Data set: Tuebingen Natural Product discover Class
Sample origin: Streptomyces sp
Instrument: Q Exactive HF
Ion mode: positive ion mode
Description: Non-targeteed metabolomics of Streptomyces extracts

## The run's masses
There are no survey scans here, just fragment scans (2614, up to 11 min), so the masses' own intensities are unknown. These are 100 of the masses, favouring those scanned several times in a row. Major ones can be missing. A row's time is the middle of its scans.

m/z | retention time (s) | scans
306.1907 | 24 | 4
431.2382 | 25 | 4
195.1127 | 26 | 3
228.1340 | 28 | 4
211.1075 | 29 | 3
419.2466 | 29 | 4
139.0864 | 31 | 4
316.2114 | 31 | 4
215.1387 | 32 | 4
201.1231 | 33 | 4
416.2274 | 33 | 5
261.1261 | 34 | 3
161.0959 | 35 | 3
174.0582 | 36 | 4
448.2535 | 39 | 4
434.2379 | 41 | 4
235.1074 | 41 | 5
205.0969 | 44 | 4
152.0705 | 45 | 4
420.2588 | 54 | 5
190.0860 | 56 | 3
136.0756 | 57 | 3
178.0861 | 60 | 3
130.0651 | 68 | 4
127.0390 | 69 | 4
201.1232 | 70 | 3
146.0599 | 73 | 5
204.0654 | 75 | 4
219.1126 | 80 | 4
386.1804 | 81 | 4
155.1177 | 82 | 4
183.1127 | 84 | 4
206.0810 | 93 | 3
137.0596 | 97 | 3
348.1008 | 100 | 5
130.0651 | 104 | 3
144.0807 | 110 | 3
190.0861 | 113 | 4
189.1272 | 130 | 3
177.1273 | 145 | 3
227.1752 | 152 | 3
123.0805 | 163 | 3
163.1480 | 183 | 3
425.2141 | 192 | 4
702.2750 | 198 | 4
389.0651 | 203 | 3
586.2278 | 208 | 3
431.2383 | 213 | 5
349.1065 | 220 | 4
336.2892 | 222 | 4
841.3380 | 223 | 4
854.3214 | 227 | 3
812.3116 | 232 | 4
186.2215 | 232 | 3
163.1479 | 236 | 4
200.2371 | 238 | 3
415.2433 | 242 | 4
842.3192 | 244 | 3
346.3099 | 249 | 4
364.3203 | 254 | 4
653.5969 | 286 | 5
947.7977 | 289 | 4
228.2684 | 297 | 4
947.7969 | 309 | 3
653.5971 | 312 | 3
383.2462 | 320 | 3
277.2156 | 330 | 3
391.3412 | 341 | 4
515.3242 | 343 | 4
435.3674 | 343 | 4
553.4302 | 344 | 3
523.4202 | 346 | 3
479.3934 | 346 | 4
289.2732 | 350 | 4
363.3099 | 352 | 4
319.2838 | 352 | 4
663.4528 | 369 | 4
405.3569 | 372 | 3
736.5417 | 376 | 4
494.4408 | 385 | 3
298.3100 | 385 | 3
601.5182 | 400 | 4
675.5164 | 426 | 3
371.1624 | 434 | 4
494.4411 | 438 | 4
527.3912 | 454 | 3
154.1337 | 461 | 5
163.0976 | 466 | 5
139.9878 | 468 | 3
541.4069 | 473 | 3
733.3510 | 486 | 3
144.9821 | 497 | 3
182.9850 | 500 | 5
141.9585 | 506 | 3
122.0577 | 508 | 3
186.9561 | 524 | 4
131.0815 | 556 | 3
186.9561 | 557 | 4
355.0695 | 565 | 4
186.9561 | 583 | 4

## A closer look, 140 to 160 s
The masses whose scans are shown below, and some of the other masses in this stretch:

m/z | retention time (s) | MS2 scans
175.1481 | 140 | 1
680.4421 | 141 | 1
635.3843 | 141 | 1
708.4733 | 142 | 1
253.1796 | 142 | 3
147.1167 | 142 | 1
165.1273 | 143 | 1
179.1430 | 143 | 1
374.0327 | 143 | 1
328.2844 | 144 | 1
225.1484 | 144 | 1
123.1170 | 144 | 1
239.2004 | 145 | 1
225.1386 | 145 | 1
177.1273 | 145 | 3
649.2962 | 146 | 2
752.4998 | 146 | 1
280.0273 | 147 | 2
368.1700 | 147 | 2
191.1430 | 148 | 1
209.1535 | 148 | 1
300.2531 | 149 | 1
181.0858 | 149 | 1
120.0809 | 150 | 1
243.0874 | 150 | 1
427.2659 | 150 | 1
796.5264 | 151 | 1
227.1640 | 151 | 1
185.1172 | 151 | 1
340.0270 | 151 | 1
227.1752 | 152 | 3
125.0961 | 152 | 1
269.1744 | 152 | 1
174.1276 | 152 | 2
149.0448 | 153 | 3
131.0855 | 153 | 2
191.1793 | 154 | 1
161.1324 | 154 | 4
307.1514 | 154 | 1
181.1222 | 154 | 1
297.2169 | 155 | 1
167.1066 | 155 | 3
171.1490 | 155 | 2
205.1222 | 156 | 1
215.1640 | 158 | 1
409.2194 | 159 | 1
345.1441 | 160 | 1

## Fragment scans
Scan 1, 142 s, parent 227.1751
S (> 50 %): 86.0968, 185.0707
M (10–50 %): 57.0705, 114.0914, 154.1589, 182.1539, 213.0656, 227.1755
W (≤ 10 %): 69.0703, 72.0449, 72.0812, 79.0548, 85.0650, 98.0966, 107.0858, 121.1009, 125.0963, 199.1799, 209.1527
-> C12H23N2O2+; most likely C12H22N2O2 as [M+H]+. No structure assigned. (p = 0.95). Class: Carboxylic acids and derivatives.
Assigned peaks:
- 227.1755 C12H23N2O2+ precursor
- 199.1799 C11H23N2O+ loss of CO
- 182.1539 C11H20NO+ loss of CH3NO
- 154.1589 C10H20N+ loss of C2H3NO2
- 114.0914 C6H12NO+
- 86.0968 C5H12N+
- 72.0812 C4H10N+
- 69.0703 C5H9+
- 57.0705 C4H9+
Candidates for C12H22N2O2 [M+H]+, with the chance of each:
- Cyclo(L-leucyl-leucyl), CC(C)CC1NC(=O)C(CC(C)C)NC1=O: 0.28
- Cyclo-(Leu-Ile), CCC(C)C1N=C(O)C(CC(C)C)N=C1O: 0.08
- cyclo(L-isoleucyl-isoleucyl), CCC(C)C1NC(=O)C(C(C)CC)NC1=O: 0.05
- other: 0.59

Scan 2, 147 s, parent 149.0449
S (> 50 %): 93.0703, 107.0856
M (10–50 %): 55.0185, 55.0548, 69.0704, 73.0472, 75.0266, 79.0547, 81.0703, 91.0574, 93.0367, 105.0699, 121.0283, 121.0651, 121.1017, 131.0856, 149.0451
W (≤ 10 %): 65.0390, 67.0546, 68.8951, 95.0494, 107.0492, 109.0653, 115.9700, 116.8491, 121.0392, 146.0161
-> By mass alone: 79.0547 C6H7+.

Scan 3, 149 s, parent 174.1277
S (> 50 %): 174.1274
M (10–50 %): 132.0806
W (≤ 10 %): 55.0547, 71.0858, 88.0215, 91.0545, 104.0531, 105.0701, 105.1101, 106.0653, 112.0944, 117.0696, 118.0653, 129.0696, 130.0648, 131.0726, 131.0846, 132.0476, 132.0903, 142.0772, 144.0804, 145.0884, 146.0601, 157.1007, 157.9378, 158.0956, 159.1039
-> Composition C12H16N+; not identified further. (p = 1.00).
Assigned peaks:
- 174.1274 C12H16N+ precursor
- 159.1039 C11H13N+•
- 158.0956 C11H12N+ loss of CH4
- 157.1007 C12H13+ loss of NH3
- 145.0884 C10H11N+•
- 144.0804 C10H10N+ loss of C2H6
- 142.0772 C11H10+•
- 132.0806 C9H10N+ loss of C3H6
- 131.0726 C9H9N+•
- 130.0648 C9H8N+ loss of C3H8
- 129.0696 C10H9+ loss of C2H7N
- 118.0653 C8H8N+ loss of C4H8
- 117.0696 C9H9+ loss of C3H7N
- 106.0653 C7H8N+ loss of C5H8
- 105.0701 C8H9+ loss of C4H7N
- 91.0545 C7H7+ loss of C5H9N
- 71.0858 C5H11+
- 55.0547 C4H7+
Candidates for C12H17NO [M+H-H2O]+, with the chance of each:
- 2-(2-methylprop-2-enylamino)-1-phenylethanol, C=C(C)CNCC(O)c1ccccc1: 0.23
- other: 0.77

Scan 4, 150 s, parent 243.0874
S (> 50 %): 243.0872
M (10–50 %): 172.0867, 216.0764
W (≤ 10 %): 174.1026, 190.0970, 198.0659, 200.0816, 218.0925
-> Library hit: lumichrome; C12H10N4O2; [M+H]+; Cc1cc2nc3[nH]c(=O)[nH]c(=O)c3nc2cc1C. Class: Organoheterocyclic compounds > Pteridines and derivatives.
Assigned peaks:
- 243.0872 C12H11N4O2+ precursor
- 216.0764 C11H10N3O2+ loss of HCN
- 200.0816 C11H10N3O+ loss of HNCO
- 198.0659 C11H8N3O+ loss of CH3NO
- 172.0867 C10H10N3+ loss of C2HNO2

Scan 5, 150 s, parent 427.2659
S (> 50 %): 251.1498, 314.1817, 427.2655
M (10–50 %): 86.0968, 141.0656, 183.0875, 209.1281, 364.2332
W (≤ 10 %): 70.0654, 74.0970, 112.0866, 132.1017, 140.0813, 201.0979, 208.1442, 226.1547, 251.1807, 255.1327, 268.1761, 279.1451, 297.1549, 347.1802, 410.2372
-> By mass alone: 141.0656 C6H9N2O2+, 86.0968 C5H12N+, 70.0654 C4H8N+.

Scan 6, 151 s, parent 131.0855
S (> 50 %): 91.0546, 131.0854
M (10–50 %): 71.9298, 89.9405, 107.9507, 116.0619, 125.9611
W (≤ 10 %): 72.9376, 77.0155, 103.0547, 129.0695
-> Composition C10H11+; not identified further.

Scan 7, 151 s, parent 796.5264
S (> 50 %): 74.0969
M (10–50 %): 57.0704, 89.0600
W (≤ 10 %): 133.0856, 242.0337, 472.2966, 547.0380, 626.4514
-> By mass alone: 89.0600 C4H9O2+, 74.0969 C4H12N+, 57.0704 C4H9+.

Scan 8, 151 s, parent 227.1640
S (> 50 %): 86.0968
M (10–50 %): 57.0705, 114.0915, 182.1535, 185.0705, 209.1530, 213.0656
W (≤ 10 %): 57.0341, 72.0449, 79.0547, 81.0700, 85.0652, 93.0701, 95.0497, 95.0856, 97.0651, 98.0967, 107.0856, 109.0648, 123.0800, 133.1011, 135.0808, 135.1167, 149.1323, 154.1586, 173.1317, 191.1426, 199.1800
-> Neutral losses: H2O to 209.1530. By mass alone: 109.0648 C7H9O+, 107.0856 C8H11+, 95.0497 C6H7O+, 93.0701 C7H9+, 85.0652 C5H9O+, 79.0547 C6H7+.

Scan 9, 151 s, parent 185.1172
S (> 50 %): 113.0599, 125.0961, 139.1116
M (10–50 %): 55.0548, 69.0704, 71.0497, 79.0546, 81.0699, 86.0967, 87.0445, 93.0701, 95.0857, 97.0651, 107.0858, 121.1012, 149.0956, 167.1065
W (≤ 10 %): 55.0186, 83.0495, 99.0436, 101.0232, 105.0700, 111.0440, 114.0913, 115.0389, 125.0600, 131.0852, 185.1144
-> Neutral losses: H2O to 167.1065, CH2O2 to 139.1116, C2H4O2 to 125.0961, CH2O2 + H2O to 121.1012. By mass alone: 139.1116 C9H15O+, 125.0961 C8H13O+, 121.1012 C9H13+, 115.0389 C5H7O3+, 113.0599 C6H9O2+, 107.0858 C8H11+, 97.0651 C6H9O+, 95.0857 C7H11+, 93.0701 C7H9+, 87.0445 C4H7O2+, 81.0699 C6H9+, 79.0546 C6H7+, 71.0497 C4H7O+.

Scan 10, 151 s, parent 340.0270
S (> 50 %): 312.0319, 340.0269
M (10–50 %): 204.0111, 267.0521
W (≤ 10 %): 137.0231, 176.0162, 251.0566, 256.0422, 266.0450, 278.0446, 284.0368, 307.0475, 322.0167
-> C17H10NO5S+; most likely C17H9NO5S as [M+H]+. No structure assigned. (p = 0.89).
Assigned peaks:
- 340.0269 C17H10NO5S+ precursor
- 312.0319 C16H10NO4S+ loss of CO
- 267.0521 C15H9NO4+•
- 256.0422 C14H10NO2S+ loss of C3O3
- 204.0111 C10H6NO2S+
- 176.0162 C9H6NOS+
- 137.0231 C7H5O3+

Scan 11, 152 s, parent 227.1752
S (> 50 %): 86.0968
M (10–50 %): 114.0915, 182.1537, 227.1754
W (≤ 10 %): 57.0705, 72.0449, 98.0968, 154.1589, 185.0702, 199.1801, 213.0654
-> Composition C12H23N2O2+; not identified further. (p = 1.00). Class: Carboxylic acids and derivatives.
Assigned peaks:
- 227.1754 C12H23N2O2+ precursor
- 199.1801 C11H23N2O+ loss of CO
- 182.1537 C11H20NO+ loss of CH3NO
- 154.1589 C10H20N+ loss of C2H3NO2
- 114.0915 C6H12NO+
- 86.0968 C5H12N+
- 72.0449 C3H6NO+
- 57.0705 C4H9+

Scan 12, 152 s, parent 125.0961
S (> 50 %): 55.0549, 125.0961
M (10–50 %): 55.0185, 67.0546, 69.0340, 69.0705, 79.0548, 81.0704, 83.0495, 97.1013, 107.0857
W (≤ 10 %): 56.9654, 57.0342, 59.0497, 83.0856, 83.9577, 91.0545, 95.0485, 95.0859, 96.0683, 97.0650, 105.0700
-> C8H13O+; most likely C8H12O as [M+H]+. No structure assigned. (p = 0.78).
Assigned peaks:
- 125.0961 C8H13O+ precursor
- 107.0857 C8H11+ loss of H2O
- 97.1013 C7H13+ loss of CO
- 97.0650 C6H9O+ loss of C2H4
- 95.0859 C7H11+ loss of CH2O
- 83.0856 C6H11+ loss of C2H2O
- 83.0495 C5H7O+ loss of C3H6
- 81.0704 C6H9+ loss of C2H4O
- 79.0548 C6H7+ loss of C2H6O
- 69.0705 C5H9+ loss of C3H4O
- 69.0340 C4H5O+ loss of C4H8
- 67.0546 C5H7+ loss of C3H6O
- 59.0497 C3H7O+ loss of C5H6
- 55.0549 C4H7+ loss of C4H6O
- 55.0185 C3H3O+ loss of C5H10

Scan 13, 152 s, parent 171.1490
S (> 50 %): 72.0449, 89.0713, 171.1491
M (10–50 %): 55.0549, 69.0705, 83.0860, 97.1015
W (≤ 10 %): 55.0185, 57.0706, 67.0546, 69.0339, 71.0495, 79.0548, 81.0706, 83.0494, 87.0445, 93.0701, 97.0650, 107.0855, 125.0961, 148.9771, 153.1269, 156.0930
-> C9H19N2O+; most likely C9H18N2O as [M+H]+. No structure assigned. (p = 0.89).
Assigned peaks:
- 171.1491 C9H19N2O+ precursor
- 125.0961 C8H13O+ loss of CH6N2
- 107.0855 C8H11+
- 97.1015 C7H13+ loss of C2H6N2O
- 97.0650 C6H9O+ loss of C3H10N2
- 89.0713 C3H9N2O+ loss of C6H10
- 83.0860 C6H11+ loss of C3H8N2O
- 81.0706 C6H9+ loss of C3H10N2O
- 79.0548 C6H7+
- 72.0449 C3H6NO+ loss of C6H13N
- 69.0705 C5H9+
- 67.0546 C5H7+
- 55.0549 C4H7+
Candidates for C9H18N2O [M+H]+, with the chance of each:
- 3-Cyclohexyl-1,1-dimethylurea, CN(C)C(=O)NC1CCCCC1: 0.24
- other: 0.76

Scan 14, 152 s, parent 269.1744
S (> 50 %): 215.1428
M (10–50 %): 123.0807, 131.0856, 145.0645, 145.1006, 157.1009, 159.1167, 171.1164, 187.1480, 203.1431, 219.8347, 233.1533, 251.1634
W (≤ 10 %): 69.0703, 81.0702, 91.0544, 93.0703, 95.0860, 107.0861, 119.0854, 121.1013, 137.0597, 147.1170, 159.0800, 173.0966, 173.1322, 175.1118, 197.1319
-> C15H25O4+; most likely C15H24O4 as [M+H]+. No structure assigned. (p = 0.78).
Assigned peaks:
- 233.1533 C15H21O2+ loss of 2 H2O
- 215.1428 C15H19O+ loss of 3 H2O
- 203.1431 C14H19O+
- 197.1319 C15H17+
- 187.1480 C14H19+
- 175.1118 C12H15O+
- 173.1322 C13H17+
- 173.0966 C12H13O+
- 171.1164 C13H15+
- 159.1167 C12H15+
- 157.1009 C12H13+
- 147.1170 C11H15+
- 145.1006 C11H13+
- 145.0645 C10H9O+
- 137.0597 C8H9O2+
- 131.0856 C10H11+
- 123.0807 C8H11O+
- 121.1013 C9H13+
- 119.0854 C9H11+
- 107.0861 C8H11+
- 95.0860 C7H11+
- 93.0703 C7H9+
- 91.0544 C7H7+
- 81.0702 C6H9+
- 69.0703 C5H9+

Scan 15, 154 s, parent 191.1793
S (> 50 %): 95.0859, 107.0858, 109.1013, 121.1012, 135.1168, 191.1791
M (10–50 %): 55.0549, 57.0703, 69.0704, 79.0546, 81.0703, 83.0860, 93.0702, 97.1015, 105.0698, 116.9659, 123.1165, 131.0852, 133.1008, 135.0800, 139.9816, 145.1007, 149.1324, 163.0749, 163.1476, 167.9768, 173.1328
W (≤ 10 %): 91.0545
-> Composition C14H23+; not identified further. (p = 1.00).
Assigned peaks:
- 191.1791 C14H23+ precursor
- 163.1476 C12H19+ loss of C2H4
- 149.1324 C11H17+ loss of C3H6
- 135.1168 C10H15+ loss of C4H8
- 133.1008 C10H13+ loss of C4H10
- 123.1165 C9H15+ loss of C5H8
- 121.1012 C9H13+ loss of C5H10
- 109.1013 C8H13+ loss of C6H10
- 107.0858 C8H11+ loss of C6H12
- 105.0698 C8H9+ loss of C6H14
- 97.1015 C7H13+ loss of C7H10
- 95.0859 C7H11+ loss of C7H12
- 93.0702 C7H9+ loss of C7H14
- 91.0545 C7H7+
- 83.0860 C6H11+
- 81.0703 C6H9+
- 79.0546 C6H7+
- 69.0704 C5H9+
- 57.0703 C4H9+
- 55.0549 C4H7+

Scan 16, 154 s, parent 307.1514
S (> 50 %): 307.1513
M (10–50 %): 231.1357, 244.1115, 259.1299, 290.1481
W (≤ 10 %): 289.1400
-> Tentative composition C15H24NaO5+.

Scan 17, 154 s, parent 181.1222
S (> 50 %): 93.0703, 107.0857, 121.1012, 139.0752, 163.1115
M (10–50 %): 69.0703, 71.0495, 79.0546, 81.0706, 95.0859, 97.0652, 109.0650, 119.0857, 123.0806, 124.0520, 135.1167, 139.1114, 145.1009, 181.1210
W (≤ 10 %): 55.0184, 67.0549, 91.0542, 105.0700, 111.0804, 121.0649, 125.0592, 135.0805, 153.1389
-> Composition C11H17O2+; not identified further. (p = 1.00).
Assigned peaks:
- 181.1210 C11H17O2+ precursor
- 163.1115 C11H15O+ loss of H2O
- 145.1009 C11H13+ loss of 2 H2O
- 139.1114 C9H15O+ loss of C2H2O
- 139.0752 C8H11O2+ loss of C3H6
- 135.1167 C10H15+ loss of CH2O2
- 135.0805 C9H11O+ loss of C2H6O
- 125.0592 C7H9O2+ loss of C4H8
- 124.0520 C7H8O2+•
- 123.0806 C8H11O+ loss of C3H6O
- 121.1012 C9H13+ loss of C2H4O2
- 121.0649 C8H9O+ loss of C3H8O
- 119.0857 C9H11+ loss of C2H6O2
- 111.0804 C7H11O+ loss of C4H6O
- 109.0650 C7H9O+ loss of C4H8O
- 107.0857 C8H11+ loss of C3H6O2
- 105.0700 C8H9+ loss of C3H8O2
- 97.0652 C6H9O+ loss of C5H8O
- 95.0859 C7H11+ loss of C4H6O2
- 93.0703 C7H9+ loss of C4H8O2
- 91.0542 C7H7+ loss of C4H10O2
- 81.0706 C6H9+
- 79.0546 C6H7+
- 71.0495 C4H7O+
- 69.0703 C5H9+
- 67.0549 C5H7+
- 55.0184 C3H3O+

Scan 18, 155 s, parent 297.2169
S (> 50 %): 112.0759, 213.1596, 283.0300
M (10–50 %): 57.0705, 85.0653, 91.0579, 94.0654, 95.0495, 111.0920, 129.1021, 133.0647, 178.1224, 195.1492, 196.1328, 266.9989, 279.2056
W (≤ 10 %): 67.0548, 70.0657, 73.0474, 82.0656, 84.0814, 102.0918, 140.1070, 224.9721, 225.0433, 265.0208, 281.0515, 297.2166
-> Composition C16H29N2O3+; not identified further. (p = 0.99).
Assigned peaks:
- 297.2166 C16H29N2O3+ precursor
- 213.1596 C11H21N2O2+ loss of C5H8O
- 196.1328 C11H18NO2+
- 195.1492 C11H19N2O+
- 178.1224 C11H16NO+
- 133.0647 C9H9O+
- 129.1021 C6H13N2O+
- 112.0759 C6H10NO+
- 111.0920 C6H11N2+
- 102.0918 C5H12NO+
- 95.0495 C6H7O+
- 94.0654 C6H8N+
- 85.0653 C5H9O+
- 84.0814 C5H10N+
- 70.0657 C4H8N+
- 67.0548 C5H7+
- 57.0705 C4H9+

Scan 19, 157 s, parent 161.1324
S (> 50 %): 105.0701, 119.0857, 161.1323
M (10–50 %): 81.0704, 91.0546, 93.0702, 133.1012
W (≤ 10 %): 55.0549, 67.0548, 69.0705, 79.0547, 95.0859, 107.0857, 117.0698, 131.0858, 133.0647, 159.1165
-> Composition C12H17+; not identified further. (p = 0.99).
Assigned peaks:
- 161.1323 C12H17+ precursor
- 133.1012 C10H13+ loss of C2H4
- 119.0857 C9H11+ loss of C3H6
- 105.0701 C8H9+ loss of C4H8
- 95.0859 C7H11+ loss of C5H6
- 93.0702 C7H9+ loss of C5H8
- 91.0546 C7H7+ loss of C5H10
- 81.0704 C6H9+ loss of C6H8
- 69.0705 C5H9+ loss of C7H8
- 67.0548 C5H7+ loss of C7H10
- 55.0549 C4H7+

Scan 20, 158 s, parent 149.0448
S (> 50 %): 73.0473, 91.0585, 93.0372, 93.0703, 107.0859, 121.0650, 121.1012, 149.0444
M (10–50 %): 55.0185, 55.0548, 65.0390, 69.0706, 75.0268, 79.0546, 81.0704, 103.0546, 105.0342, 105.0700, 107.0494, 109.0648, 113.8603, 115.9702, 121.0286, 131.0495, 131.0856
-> By mass alone: 79.0546 C6H7+.

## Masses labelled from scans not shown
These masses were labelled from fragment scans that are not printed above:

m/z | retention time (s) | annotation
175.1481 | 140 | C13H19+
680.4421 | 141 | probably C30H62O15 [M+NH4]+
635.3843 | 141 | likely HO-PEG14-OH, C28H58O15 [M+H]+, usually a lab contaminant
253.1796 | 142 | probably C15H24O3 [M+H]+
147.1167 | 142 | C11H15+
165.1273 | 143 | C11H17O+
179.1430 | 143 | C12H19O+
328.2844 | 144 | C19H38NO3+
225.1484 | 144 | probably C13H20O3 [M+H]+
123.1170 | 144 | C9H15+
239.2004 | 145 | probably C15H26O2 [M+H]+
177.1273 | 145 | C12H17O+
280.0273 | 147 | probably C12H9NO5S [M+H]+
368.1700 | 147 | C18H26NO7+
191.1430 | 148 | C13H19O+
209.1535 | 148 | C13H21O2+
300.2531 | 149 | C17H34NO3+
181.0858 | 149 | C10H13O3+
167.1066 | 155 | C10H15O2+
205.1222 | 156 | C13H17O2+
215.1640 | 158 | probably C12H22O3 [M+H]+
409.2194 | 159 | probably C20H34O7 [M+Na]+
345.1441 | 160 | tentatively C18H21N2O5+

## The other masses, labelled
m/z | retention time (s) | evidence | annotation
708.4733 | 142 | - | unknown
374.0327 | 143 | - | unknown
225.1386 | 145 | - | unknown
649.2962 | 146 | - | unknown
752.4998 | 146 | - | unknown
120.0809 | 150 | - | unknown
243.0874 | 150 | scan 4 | putatively lumichrome, C12H10N4O2 [M+H]+
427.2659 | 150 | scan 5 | unknown
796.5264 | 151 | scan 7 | unknown
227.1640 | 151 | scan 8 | unknown
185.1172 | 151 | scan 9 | unknown
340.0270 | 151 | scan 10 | probably C17H9NO5S [M+H]+
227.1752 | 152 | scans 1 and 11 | probably C12H22N2O2 [M+H]+
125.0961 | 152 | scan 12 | probably C8H12O [M+H]+
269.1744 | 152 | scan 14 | probably C15H24O4 [M+H]+
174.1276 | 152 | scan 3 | C12H16N+
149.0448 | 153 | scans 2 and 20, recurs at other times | unknown (perhaps background, or a peak's tail)
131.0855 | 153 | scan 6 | probably C10H11+
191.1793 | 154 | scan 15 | C14H23+
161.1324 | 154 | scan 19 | C12H17+
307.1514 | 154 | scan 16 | tentatively C15H24NaO5+
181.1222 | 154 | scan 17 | C11H17O2+
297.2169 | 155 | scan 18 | C16H29N2O3+
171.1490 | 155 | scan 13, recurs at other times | probably C9H18N2O [M+H]+ (perhaps background, or a peak's tail)